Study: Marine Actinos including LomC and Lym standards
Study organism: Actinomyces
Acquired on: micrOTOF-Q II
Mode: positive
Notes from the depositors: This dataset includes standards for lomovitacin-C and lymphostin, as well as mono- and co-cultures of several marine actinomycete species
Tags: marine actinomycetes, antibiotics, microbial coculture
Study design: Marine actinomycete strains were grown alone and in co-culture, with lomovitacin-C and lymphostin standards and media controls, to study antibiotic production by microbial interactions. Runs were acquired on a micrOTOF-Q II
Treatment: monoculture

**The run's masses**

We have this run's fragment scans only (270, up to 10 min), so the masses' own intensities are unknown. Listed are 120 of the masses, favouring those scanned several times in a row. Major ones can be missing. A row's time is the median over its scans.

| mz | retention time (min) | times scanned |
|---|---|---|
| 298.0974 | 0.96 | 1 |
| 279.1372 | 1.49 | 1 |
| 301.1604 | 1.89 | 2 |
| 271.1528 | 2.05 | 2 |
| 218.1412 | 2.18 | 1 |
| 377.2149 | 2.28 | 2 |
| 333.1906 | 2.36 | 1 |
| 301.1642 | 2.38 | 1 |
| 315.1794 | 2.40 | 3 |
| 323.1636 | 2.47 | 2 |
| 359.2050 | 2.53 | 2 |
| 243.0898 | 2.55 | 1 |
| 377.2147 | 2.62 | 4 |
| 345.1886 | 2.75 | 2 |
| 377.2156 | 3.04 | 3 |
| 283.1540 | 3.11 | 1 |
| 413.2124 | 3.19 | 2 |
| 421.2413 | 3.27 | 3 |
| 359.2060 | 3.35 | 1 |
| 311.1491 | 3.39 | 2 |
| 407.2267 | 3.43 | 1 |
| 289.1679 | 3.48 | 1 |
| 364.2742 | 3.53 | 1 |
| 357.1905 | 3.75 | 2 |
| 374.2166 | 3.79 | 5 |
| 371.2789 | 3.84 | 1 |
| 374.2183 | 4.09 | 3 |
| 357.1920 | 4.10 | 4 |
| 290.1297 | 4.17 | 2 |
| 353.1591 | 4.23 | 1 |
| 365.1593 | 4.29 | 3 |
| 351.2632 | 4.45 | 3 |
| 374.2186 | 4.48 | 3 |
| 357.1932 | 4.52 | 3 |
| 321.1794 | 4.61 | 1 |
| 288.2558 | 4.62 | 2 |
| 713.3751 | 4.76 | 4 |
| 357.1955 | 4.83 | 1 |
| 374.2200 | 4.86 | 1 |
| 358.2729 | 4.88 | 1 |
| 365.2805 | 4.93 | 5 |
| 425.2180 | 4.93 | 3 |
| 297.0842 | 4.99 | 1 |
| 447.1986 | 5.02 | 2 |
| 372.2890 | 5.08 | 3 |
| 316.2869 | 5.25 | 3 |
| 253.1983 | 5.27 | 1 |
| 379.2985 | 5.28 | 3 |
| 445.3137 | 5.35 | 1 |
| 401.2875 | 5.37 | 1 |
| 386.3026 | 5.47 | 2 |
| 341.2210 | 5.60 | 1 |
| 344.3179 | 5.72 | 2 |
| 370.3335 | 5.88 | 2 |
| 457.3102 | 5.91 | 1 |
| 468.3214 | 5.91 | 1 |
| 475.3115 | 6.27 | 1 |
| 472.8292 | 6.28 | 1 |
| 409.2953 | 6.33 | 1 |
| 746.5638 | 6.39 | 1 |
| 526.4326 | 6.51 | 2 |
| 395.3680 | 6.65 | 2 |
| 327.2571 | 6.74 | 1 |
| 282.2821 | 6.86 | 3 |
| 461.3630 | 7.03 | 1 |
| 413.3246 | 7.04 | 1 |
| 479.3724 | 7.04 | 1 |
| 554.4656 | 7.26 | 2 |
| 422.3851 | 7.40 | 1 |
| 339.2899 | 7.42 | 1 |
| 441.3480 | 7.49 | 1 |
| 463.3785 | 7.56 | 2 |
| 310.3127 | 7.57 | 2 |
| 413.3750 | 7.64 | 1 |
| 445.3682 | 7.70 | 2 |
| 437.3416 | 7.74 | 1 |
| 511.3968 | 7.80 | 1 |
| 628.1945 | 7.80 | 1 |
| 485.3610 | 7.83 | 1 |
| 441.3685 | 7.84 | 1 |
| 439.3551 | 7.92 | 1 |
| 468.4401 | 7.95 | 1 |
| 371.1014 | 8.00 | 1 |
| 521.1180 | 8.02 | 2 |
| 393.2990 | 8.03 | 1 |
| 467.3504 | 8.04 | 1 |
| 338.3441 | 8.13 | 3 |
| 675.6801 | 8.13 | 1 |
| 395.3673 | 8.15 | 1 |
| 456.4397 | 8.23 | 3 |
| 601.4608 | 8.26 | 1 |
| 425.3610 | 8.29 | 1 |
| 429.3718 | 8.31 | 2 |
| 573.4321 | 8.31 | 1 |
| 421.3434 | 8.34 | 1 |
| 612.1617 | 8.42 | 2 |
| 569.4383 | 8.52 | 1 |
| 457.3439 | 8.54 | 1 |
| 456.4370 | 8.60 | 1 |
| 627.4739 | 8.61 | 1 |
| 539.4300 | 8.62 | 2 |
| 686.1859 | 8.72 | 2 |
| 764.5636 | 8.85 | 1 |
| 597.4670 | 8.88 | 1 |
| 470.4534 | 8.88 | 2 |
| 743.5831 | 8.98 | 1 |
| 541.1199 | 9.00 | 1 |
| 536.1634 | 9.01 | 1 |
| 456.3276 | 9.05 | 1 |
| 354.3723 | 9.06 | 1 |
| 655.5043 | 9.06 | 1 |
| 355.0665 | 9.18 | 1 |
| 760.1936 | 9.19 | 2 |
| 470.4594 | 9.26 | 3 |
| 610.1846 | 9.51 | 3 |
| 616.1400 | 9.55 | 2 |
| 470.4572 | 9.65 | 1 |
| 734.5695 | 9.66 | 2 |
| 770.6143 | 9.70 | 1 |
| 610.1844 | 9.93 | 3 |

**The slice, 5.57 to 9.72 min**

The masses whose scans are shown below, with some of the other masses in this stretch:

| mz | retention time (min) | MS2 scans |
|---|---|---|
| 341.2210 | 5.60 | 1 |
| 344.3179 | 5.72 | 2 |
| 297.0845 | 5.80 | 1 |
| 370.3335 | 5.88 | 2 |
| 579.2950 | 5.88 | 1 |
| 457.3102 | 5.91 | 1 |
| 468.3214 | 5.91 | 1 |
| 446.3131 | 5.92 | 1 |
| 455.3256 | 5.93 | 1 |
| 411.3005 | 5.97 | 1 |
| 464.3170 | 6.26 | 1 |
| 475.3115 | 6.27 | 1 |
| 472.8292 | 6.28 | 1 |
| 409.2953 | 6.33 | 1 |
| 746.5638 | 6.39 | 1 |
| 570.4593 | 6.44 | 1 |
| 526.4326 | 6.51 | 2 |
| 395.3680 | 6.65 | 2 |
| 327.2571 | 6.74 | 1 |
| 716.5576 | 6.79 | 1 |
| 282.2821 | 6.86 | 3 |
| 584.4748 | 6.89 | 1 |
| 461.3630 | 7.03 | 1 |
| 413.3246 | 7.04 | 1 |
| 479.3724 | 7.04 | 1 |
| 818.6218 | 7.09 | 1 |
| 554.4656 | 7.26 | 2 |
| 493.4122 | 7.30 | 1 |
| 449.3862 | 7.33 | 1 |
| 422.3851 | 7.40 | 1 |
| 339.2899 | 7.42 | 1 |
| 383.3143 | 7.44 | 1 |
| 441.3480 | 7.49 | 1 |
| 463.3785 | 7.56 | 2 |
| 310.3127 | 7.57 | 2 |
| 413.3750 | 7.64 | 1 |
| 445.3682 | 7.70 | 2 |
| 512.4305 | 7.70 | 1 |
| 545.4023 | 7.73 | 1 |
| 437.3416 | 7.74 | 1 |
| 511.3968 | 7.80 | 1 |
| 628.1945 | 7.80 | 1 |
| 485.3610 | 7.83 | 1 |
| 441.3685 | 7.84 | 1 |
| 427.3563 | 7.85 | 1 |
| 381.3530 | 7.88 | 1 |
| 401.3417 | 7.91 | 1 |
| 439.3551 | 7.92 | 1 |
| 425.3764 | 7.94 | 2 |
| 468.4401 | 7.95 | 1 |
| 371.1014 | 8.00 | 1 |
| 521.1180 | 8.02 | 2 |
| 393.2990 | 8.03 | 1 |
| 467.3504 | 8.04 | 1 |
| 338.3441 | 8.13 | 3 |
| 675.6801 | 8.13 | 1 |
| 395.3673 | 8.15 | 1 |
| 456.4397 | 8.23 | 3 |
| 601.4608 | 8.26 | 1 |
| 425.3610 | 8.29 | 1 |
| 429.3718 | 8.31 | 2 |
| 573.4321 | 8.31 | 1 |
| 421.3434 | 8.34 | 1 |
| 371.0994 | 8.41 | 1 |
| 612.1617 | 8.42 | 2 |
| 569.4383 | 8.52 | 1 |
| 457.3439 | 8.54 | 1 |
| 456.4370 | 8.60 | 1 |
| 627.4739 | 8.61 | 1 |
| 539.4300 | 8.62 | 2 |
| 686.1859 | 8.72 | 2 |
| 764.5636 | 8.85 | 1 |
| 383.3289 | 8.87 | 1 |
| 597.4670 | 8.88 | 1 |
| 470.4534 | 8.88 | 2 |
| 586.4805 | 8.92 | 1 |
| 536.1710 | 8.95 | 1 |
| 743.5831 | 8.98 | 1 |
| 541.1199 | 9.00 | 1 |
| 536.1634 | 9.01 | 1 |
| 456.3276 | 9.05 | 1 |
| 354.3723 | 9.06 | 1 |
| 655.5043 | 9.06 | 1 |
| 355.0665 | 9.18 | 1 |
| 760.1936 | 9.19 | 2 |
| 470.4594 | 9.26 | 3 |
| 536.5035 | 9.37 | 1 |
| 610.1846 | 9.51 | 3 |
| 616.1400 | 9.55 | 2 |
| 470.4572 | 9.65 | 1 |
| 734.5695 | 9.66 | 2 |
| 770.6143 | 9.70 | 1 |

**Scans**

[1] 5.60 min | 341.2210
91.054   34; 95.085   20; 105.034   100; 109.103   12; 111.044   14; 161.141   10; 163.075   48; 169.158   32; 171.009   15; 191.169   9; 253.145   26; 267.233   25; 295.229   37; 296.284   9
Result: Fragments with one fitting formula: 161.141 C6H17N4O+, 109.103 C8H13+. Tentative formulas, best first: C16H29N4O4+, score 0.12. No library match.

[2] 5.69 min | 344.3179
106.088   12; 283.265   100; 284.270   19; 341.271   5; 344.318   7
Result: [M+H]+ of C20H41NO3; a weak lead is N,N-bis(2-hydroxyethyl)hexadecanamide, CCCCCCCCCCCCCCCC(=O)N(CCO)CCO or something close to it.
Structure candidates for C20H41NO3 [M+H]+, most likely first: N,N-bis(2-hydroxyethyl)hexadecanamide, CCCCCCCCCCCCCCCC(=O)N(CCO)CCO, p=0.23; 2-(2-hydroxyethylamino)ethyl hexadecanoate, CCCCCCCCCCCCCCCC(=O)OCCNCCO (in silico), p=0.05; something else, p=0.72
Assigned peaks: 344.318: precursor; 283.265: C18H35O2+ loss of C2H7NO; 106.088: C4H12NO2+

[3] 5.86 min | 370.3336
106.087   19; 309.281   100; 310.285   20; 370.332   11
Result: Tentatively the lipid FA 18:1 amide of diethanolamine (C22H43NO3, [M+H]+).
Assigned peaks: 309.281: C20H37O2+ loss of C2H7NO; 106.087: C4H12NO2+

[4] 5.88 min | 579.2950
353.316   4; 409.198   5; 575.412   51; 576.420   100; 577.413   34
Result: Best ion formula, uncertain: C32H44NaO8+. Another ion of the same compound would help confirm this. Much of the strong signal is not assigned to this ion.

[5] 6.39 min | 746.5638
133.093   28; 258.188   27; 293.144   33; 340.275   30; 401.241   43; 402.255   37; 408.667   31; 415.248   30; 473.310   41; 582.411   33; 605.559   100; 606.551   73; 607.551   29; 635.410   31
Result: Tentative formulas, best first: C44H76NO8+, score 0.26. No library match.

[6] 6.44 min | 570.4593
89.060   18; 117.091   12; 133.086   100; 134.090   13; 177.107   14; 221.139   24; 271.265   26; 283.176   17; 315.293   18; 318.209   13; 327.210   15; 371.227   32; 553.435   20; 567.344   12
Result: Fragments with one fitting formula: 89.060 C4H9O2+. No formula scored well. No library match.

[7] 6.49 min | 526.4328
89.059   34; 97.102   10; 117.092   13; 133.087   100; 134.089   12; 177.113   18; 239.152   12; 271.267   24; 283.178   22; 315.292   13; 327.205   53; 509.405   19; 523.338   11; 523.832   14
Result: Neutral losses: NH3 to 509.405. Fragments with one fitting formula: 97.102 C7H13+, 89.059 C4H9O2+. No formula scored well. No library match.

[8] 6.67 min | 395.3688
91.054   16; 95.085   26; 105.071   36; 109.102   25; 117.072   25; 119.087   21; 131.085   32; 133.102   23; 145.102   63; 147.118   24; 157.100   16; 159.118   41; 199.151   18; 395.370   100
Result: Best ion formula, uncertain: C29H47+. Class: Steroids and steroid derivatives.
Structure candidates, most likely first: Ikshusterol, CCC(CCC(C)C1CCC2C3C(O)C=C4CC(O)CCC4(C)C3CCC12C)C(C)C as [M+H-2H2O]+, p=0.19; Stigmast-4-ene-3,6-diol, CCC(CCC(C)C1CCC2C3CC(O)C4=CC(O)CCC4(C)C3CCC12C)C(C)C as [M+H-2H2O]+, p=0.04; CCC(CCC(C)C1CCC2C3C=CC4=CC=CCC4(C)C3CCC12C)C(C)C as [M+H]+, p=0.04; something else, p=0.73
Assigned peaks: 395.370: precursor; 159.118: C12H15+; 157.100: C12H13+; 147.118: C11H15+; 145.102: C11H13+; 133.102: C10H13+; 131.085: C10H11+; 119.087: C9H11+; 109.102: C8H13+; 105.071: C8H9+; 95.085: C7H11+; 91.054: C7H7+

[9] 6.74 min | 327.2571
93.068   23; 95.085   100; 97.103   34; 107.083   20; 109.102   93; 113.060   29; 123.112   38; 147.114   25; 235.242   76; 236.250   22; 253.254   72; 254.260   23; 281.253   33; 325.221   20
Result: C19H35O4+; most likely C19H34O4 as [M+H]+. No structure assigned.
Assigned peaks: 253.254: C17H33O+ loss of C2H2O3; 235.242: C17H31+ loss of C2H4O4; 113.060: C6H9O2+; 109.102: C8H13+; 97.103: C7H13+; 95.085: C7H11+; 93.068: C7H9+

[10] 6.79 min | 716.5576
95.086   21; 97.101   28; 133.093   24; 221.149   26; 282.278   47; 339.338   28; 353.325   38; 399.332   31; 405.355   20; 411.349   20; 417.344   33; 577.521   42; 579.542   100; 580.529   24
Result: Fragments with one fitting formula: 97.101 C7H13+. No formula scored well. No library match.

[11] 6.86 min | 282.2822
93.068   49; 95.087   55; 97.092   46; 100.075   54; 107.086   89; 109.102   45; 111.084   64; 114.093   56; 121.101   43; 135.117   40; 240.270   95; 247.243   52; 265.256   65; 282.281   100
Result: Best ion formula, uncertain: C18H36NO+.
Assigned peaks: 282.281: precursor; 265.256: C18H33O+ loss of NH3; 247.243: C18H31+ loss of H2O + NH3; 240.270: C16H34N+ loss of C2H2O; 135.117: C10H15+; 121.101: C9H13+; 114.093: C6H12NO+ loss of C12H24; 109.102: C8H13+ loss of C10H23NO; 107.086: C8H11+; 100.075: C5H10NO+ loss of C13H26; 95.087: C7H11+ loss of C11H25NO; 93.068: C7H9+

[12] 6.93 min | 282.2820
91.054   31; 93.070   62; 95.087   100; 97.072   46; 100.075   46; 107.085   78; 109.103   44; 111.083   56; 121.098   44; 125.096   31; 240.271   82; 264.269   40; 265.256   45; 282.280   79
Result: Ion formula C18H36NO+; adduct and structure open.
Assigned peaks: 282.280: precursor; 265.256: C18H33O+ loss of NH3; 264.269: C18H34N+ loss of H2O; 240.271: C16H34N+ loss of C2H2O; 125.096: C8H13O+ loss of C10H23N; 109.103: C8H13+ loss of C10H23NO; 107.085: C8H11+; 100.075: C5H10NO+ loss of C13H26; 95.087: C7H11+ loss of C11H25NO; 93.070: C7H9+; 91.054: C7H7+

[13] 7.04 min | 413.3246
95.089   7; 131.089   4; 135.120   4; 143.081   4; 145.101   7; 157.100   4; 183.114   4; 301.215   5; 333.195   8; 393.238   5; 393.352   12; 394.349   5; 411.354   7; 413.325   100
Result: No formula scored well. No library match.

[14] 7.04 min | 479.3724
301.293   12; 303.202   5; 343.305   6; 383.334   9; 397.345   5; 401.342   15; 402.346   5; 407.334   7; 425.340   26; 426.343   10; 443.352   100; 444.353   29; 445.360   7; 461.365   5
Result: C29H51O5+; most likely C29H50O5 as [M+H]+. No structure assigned. Class: Steroids and steroid derivatives.
Assigned peaks: 461.365: C29H49O4+ loss of H2O; 443.352: C29H47O3+ loss of 2 H2O; 425.340: C29H45O2+ loss of 3 H2O; 407.334: C29H43O+; 401.342: C27H45O2+ loss of C2H6O3; 397.345: C28H45O+; 383.334: C27H43O+; 301.293: C22H37+ loss of C7H14O5

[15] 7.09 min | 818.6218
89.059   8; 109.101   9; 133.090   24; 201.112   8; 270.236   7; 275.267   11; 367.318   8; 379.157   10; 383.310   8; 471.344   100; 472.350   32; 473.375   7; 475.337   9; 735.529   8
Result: Fragments with one fitting formula: 89.059 C4H9O2+. No formula scored well. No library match.

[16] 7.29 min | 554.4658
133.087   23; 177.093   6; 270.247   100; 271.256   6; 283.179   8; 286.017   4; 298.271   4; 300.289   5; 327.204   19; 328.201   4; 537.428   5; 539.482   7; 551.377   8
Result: Reads as siloxane background ion. This scan alone may not settle the call.

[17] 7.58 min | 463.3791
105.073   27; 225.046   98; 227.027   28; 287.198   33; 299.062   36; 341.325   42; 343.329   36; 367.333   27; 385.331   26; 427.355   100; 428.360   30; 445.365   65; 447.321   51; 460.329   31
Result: Best ion formula, uncertain: C29H51O4+. Much of the strong signal is not assigned to this ion.

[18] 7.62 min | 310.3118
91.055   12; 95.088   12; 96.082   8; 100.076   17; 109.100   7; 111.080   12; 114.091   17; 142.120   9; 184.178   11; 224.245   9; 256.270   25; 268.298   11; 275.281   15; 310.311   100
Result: Best ion formula, uncertain: C20H40NO+. This scan alone may not settle the call.

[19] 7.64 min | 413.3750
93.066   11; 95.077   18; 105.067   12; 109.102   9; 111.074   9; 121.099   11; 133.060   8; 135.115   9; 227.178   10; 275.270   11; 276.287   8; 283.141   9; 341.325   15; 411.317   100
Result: Fragments with one fitting formula: 109.102 C8H13+. No formula scored well. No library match.

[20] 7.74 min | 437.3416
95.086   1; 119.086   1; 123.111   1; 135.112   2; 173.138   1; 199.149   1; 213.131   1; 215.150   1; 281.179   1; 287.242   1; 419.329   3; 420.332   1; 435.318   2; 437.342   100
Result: Neutral losses: H2O to 419.329. No formula scored well. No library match.

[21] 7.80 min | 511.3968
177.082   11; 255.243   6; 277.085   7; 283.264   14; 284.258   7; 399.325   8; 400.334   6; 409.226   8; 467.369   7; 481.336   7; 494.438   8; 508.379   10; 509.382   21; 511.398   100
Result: No formula scored well. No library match.

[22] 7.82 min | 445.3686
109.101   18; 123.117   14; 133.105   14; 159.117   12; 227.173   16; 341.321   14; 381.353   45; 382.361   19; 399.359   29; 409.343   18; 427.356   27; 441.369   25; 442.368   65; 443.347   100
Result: Best ion formula, uncertain: C29H49O3+. Much of the strong signal is not assigned to this ion.

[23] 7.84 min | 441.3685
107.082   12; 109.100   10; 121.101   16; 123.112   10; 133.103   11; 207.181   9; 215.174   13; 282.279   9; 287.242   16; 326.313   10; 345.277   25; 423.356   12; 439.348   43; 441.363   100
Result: Neutral losses: H2O to 423.356. No formula scored well. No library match.

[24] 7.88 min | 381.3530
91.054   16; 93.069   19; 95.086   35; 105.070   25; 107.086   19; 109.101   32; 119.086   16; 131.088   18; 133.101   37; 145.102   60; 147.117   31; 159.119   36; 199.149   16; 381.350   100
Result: Best ion formula, uncertain: C28H45+.
Assigned peaks: 381.350: precursor; 199.149: C15H19+ loss of C13H26; 159.119: C12H15+; 147.117: C11H15+; 145.102: C11H13+; 133.101: C10H13+; 119.086: C9H11+; 109.101: C8H13+; 107.086: C8H11+; 105.070: C8H9+; 95.086: C7H11+; 93.069: C7H9+; 91.054: C7H7+

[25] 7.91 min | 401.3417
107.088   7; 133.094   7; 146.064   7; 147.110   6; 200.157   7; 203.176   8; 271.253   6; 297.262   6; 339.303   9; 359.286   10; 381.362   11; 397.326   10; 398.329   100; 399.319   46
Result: Best ion formula, uncertain: C27H45O2+. This scan alone may not settle the call. Much of the strong signal is not assigned to this ion.

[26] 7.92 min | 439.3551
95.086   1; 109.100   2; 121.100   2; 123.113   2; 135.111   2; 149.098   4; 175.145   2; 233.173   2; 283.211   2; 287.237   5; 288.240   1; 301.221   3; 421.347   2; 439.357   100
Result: Ion formula C30H47O2+; adduct and structure open. This scan alone may not settle the call.
Assigned peaks: 439.357: precursor; 421.347: C30H45O+ loss of H2O; 287.237: C20H31O+ loss of C10H16O; 149.098: C10H13O+; 121.100: C9H13+; 109.100: C8H13+; 95.086: C7H11+

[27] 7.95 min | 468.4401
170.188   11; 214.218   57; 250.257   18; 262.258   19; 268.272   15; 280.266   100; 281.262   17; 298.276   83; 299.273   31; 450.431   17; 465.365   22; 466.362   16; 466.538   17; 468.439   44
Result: Neutral losses: H2O to 450.431. Tentative formulas, best first: C29H58NO3+, score 0.65. If right, neutral C29H57NO3, [M+H]+. Under C29H58NO3+: fragment formulas: 450.431 C29H56NO2+, 298.276 C18H36NO2+, 280.266 C18H34NO+, 214.218 C13H28NO+. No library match.

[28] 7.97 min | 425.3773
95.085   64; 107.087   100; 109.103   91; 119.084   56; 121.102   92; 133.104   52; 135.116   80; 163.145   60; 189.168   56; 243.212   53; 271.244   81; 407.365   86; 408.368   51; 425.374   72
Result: Ion formula C30H49O+; adduct and structure open.
Assigned peaks: 425.374: precursor; 407.365: C30H47+ loss of H2O; 271.244: C20H31+ loss of C10H18O; 243.212: C18H27+ loss of C12H22O; 135.116: C10H15+; 121.102: C9H13+; 119.084: C9H11+; 109.103: C8H13+; 107.087: C8H11+; 95.085: C7H11+

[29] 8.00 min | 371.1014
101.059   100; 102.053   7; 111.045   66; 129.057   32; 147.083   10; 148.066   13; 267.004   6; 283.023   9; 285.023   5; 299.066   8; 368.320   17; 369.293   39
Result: Best ion formula, uncertain: C16H19O10+.
Assigned peaks: 285.023: C11H9O9+ loss of C5H10O; 111.045: C6H7O2+; 101.059: C5H9O2+

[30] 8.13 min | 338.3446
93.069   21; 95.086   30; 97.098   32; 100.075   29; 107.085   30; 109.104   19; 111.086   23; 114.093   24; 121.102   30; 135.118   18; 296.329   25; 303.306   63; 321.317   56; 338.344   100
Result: Tentatively the lipid FA 22:1 amide (C22H43NO, [M+H]+).
Assigned peaks: 338.344: precursor; 321.317: C22H41O+ loss of NH3; 303.306: C22H39+ loss of H2O + NH3; 296.329: C20H42N+ loss of C2H2O; 135.118: C10H15+; 121.102: C9H13+; 114.093: C6H12NO+; 107.085: C8H11+; 100.075: C5H10NO+; 95.086: C7H11+; 93.069: C7H9+

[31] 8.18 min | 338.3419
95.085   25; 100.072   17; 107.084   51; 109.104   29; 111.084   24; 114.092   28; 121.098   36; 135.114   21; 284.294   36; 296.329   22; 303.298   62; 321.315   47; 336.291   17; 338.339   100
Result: Best ion formula, uncertain: C22H44NO+.

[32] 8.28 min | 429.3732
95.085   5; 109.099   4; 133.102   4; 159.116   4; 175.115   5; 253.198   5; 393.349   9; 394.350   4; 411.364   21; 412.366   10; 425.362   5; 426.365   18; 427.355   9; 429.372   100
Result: Best ion formula, uncertain: C29H49O2+.
Assigned peaks: 429.372: precursor; 411.364: C29H47O+ loss of H2O; 393.349: C29H45+ loss of 2 H2O; 159.116: C12H15+; 133.102: C10H13+; 95.085: C7H11+

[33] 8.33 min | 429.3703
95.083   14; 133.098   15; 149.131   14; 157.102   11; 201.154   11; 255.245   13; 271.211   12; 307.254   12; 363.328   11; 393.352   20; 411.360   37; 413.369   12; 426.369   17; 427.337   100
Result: Ion formula C29H49O2+; adduct and structure open. This scan alone may not settle the call.

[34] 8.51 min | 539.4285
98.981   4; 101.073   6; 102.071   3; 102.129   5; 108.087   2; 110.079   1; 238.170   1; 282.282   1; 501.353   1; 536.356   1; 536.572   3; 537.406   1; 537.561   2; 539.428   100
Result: Fragments with one fitting formula: 102.129 C6H16N+, 101.073 C4H9N2O+. No formula scored well. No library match.

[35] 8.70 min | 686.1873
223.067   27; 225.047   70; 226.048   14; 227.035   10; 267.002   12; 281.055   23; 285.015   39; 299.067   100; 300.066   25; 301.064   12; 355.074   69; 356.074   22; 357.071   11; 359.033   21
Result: Tentative formulas, best first: C29H37NO16P+, score 0.36. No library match.

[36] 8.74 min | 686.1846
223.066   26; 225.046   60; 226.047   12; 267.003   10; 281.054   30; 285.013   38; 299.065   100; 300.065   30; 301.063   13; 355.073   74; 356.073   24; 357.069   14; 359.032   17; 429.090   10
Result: Tentative formulas, best first: C29H37NO16P+, score 0.16. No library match.

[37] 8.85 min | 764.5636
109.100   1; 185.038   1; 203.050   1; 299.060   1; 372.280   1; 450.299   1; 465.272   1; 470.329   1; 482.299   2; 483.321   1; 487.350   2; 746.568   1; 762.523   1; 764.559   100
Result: Best ion formula, uncertain: C42H79NNaO9+. Another ion of the same compound would help confirm this.
Assigned peaks: 764.559: precursor; 470.329: C22H48NO9+

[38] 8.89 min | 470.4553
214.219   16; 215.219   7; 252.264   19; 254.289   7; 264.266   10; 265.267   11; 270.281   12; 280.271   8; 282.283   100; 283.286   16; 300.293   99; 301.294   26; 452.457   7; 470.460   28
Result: Tentative formulas, best first: C29H60NO3+, score 0.18. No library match.

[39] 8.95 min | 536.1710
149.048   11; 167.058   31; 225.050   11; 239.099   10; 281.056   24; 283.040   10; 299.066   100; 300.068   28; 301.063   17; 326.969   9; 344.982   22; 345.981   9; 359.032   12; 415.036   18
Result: Reads as siloxane background ion. This scan alone may not settle the call.

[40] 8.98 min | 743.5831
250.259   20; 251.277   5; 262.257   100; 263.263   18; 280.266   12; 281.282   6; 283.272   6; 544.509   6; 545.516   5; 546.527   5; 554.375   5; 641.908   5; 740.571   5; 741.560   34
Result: Best ion formula, uncertain: C41H79N2O9+. Much of the strong signal is not assigned to this ion.

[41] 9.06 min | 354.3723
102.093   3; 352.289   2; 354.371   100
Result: Best ion formula, uncertain: C23H48NO+. This scan alone may not settle the call.
Structure candidates for C23H47NO [M+H]+, most likely first: N-(3-methylbutyl)octadecanamide, CCCCCCCCCCCCCCCCCC(=O)NCCC(C)C, p=0.17; N-nonyltetradecanamide, CCCCCCCCCCCCCC(=O)NCCCCCCCCC, p=0.08; N-octadecylpentanamide, CCCCCCCCCCCCCCCCCCNC(=O)CCCC, p=0.08; amylamine-C18:0, CCCCCCCCCCCCCCCCCC(=O)NCCCCC, p=0.06; something else, p=0.61
Assigned peaks: 354.371: precursor; 102.093: C5H12NO+

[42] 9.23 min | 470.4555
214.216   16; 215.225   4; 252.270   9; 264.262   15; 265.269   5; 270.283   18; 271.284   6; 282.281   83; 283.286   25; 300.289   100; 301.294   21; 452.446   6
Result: Tentative formulas, best first: C29H60NO3+, score 0.57. If right, neutral C29H59NO3, [M+H]+. Under C29H60NO3+: fragments: 452.446 C29H58NO2+, 300.289 C18H38NO2+, 282.281 C18H36NO+, 252.270 C17H34N+, 214.216 C13H28NO+. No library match.

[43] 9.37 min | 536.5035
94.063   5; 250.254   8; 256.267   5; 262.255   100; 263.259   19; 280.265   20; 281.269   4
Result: Tentatively the lipid Cer 34:2;O2 (C34H65NO3, [M+H]+).
Assigned peaks: 280.265: C18H34NO+; 262.255: C18H32N+; 256.267: C16H34NO+; 250.254: C17H32N+; 94.063: C6H8N+

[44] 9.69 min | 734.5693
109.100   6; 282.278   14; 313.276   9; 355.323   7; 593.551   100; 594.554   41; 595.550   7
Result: C40H81NO8P+; most likely C40H80NO8P as [M+H]+. No structure assigned.
Assigned peaks: 593.551: C38H73O4+ loss of C2H8NO4P; 355.323: C22H43O3+; 313.276: C19H37O3+; 282.278: C18H36NO+; 109.100: C8H13+

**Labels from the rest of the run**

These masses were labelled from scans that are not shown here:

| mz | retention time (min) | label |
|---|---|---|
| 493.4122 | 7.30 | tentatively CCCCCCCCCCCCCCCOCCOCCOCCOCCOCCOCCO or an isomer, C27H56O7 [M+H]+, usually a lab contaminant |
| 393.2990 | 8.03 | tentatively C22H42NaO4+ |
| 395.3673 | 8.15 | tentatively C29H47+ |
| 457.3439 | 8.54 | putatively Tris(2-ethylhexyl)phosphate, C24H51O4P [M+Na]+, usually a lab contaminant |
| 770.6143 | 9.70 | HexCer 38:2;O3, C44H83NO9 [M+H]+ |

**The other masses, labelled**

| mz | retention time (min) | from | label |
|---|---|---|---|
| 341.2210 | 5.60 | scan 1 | no label |
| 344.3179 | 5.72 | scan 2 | tentatively N,N-bis(2-hydroxyethyl)hexadecanamide or an isomer, C20H41NO3 [M+H]+, usually a lab contaminant |
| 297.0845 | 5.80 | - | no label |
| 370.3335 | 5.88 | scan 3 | tentatively FA 18:1 amide of diethanolamine, C22H43NO3 [M+H]+, usually a lab contaminant |
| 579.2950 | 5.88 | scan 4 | tentatively C32H44NaO8+ (the spectrum may be mixed) |
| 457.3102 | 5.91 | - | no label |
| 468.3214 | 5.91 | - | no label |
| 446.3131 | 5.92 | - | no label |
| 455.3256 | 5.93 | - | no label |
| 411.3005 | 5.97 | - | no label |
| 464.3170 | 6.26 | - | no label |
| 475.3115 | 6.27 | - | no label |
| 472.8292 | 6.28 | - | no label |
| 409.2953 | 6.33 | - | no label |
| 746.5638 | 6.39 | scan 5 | no label |
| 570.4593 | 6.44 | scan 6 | no label |
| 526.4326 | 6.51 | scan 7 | no label |
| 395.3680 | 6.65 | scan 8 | tentatively C29H47+ |
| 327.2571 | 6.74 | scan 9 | probably C19H34O4 [M+H]+ |
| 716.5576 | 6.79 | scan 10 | no label |
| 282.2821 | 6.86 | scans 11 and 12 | tentatively C18H36NO+ |
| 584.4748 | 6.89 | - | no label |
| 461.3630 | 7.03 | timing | probably [M+H-H2O]+ of the molecule that gives 479.3724 (C29H50O5) |
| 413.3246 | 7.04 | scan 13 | no label |
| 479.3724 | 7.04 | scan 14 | probably C29H50O5 [M+H]+ |
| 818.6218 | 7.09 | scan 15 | no label |
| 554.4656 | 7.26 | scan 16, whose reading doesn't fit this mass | no label |
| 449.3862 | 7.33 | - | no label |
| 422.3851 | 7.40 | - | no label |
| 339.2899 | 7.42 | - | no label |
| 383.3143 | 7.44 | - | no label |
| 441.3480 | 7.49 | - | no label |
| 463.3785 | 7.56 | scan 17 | tentatively C29H51O4+ (the spectrum may be mixed) |
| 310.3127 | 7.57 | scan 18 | tentatively C20H40NO+ |
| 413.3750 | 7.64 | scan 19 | no label |
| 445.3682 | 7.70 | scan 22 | tentatively C29H49O3+ (the spectrum may be mixed) |
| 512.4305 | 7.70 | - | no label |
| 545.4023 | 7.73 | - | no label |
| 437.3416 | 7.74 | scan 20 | no label |
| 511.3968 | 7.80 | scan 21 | no label |
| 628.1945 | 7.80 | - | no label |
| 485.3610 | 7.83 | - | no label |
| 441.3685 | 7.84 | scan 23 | no label |
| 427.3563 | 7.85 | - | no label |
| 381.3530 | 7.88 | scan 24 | tentatively C28H45+ |
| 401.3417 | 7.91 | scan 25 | tentatively C27H45O2+ (the spectrum may be mixed) |
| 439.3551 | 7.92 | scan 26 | probably C30H47O2+ |
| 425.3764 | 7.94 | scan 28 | C30H49O+ |
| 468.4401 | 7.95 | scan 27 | no label |
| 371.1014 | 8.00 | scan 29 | tentatively C16H19O10+ |
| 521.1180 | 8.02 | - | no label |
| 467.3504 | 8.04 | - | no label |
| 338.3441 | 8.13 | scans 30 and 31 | tentatively FA 22:1 amide, C22H43NO [M+H]+, usually a lab contaminant |
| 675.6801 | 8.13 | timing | probably [2M+H]+ of the molecule that gives 338.3441 (tentatively FA 22:1 amide), usually a lab contaminant |
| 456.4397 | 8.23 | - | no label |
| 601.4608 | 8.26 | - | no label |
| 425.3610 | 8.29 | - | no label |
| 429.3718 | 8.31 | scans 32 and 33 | tentatively C29H49O2+ |
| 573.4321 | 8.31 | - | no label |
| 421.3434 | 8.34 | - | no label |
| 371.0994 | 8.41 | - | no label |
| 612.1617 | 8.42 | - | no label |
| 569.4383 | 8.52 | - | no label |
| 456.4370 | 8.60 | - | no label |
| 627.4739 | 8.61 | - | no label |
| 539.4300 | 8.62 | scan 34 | no label |
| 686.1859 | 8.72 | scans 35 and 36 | no label |
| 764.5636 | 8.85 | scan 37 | tentatively C42H79NNaO9+ |
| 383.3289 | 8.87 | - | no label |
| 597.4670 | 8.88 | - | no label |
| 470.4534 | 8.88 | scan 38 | no label |
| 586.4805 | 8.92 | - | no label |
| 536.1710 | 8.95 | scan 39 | probably a siloxane background ion |
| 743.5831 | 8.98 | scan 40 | tentatively C41H79N2O9+ (the spectrum may be mixed) |
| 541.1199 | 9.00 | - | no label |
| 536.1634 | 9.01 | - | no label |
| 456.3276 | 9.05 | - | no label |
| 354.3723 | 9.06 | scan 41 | tentatively C23H48NO+ |
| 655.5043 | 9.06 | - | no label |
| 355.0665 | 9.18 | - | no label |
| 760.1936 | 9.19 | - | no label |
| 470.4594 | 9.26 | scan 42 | no label |
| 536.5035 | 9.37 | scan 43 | tentatively Cer 34:2;O2, C34H65NO3 [M+H]+ |
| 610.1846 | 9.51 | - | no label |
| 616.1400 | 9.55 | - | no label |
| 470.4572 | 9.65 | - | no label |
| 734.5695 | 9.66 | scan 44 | probably C40H80NO8P [M+H]+ |

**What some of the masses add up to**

- At 7.04 min, 2 masses probably come from one molecule, C29H50O5: 479.3724 [M+H]+ and 461.3630 [M+H-H2O]+.
- At 8.13 min, 2 masses probably come from one molecule, tentatively FA 22:1 amide (C22H43NO), usually a lab contaminant: 338.3441 [M+H]+ and 675.6801 [2M+H]+.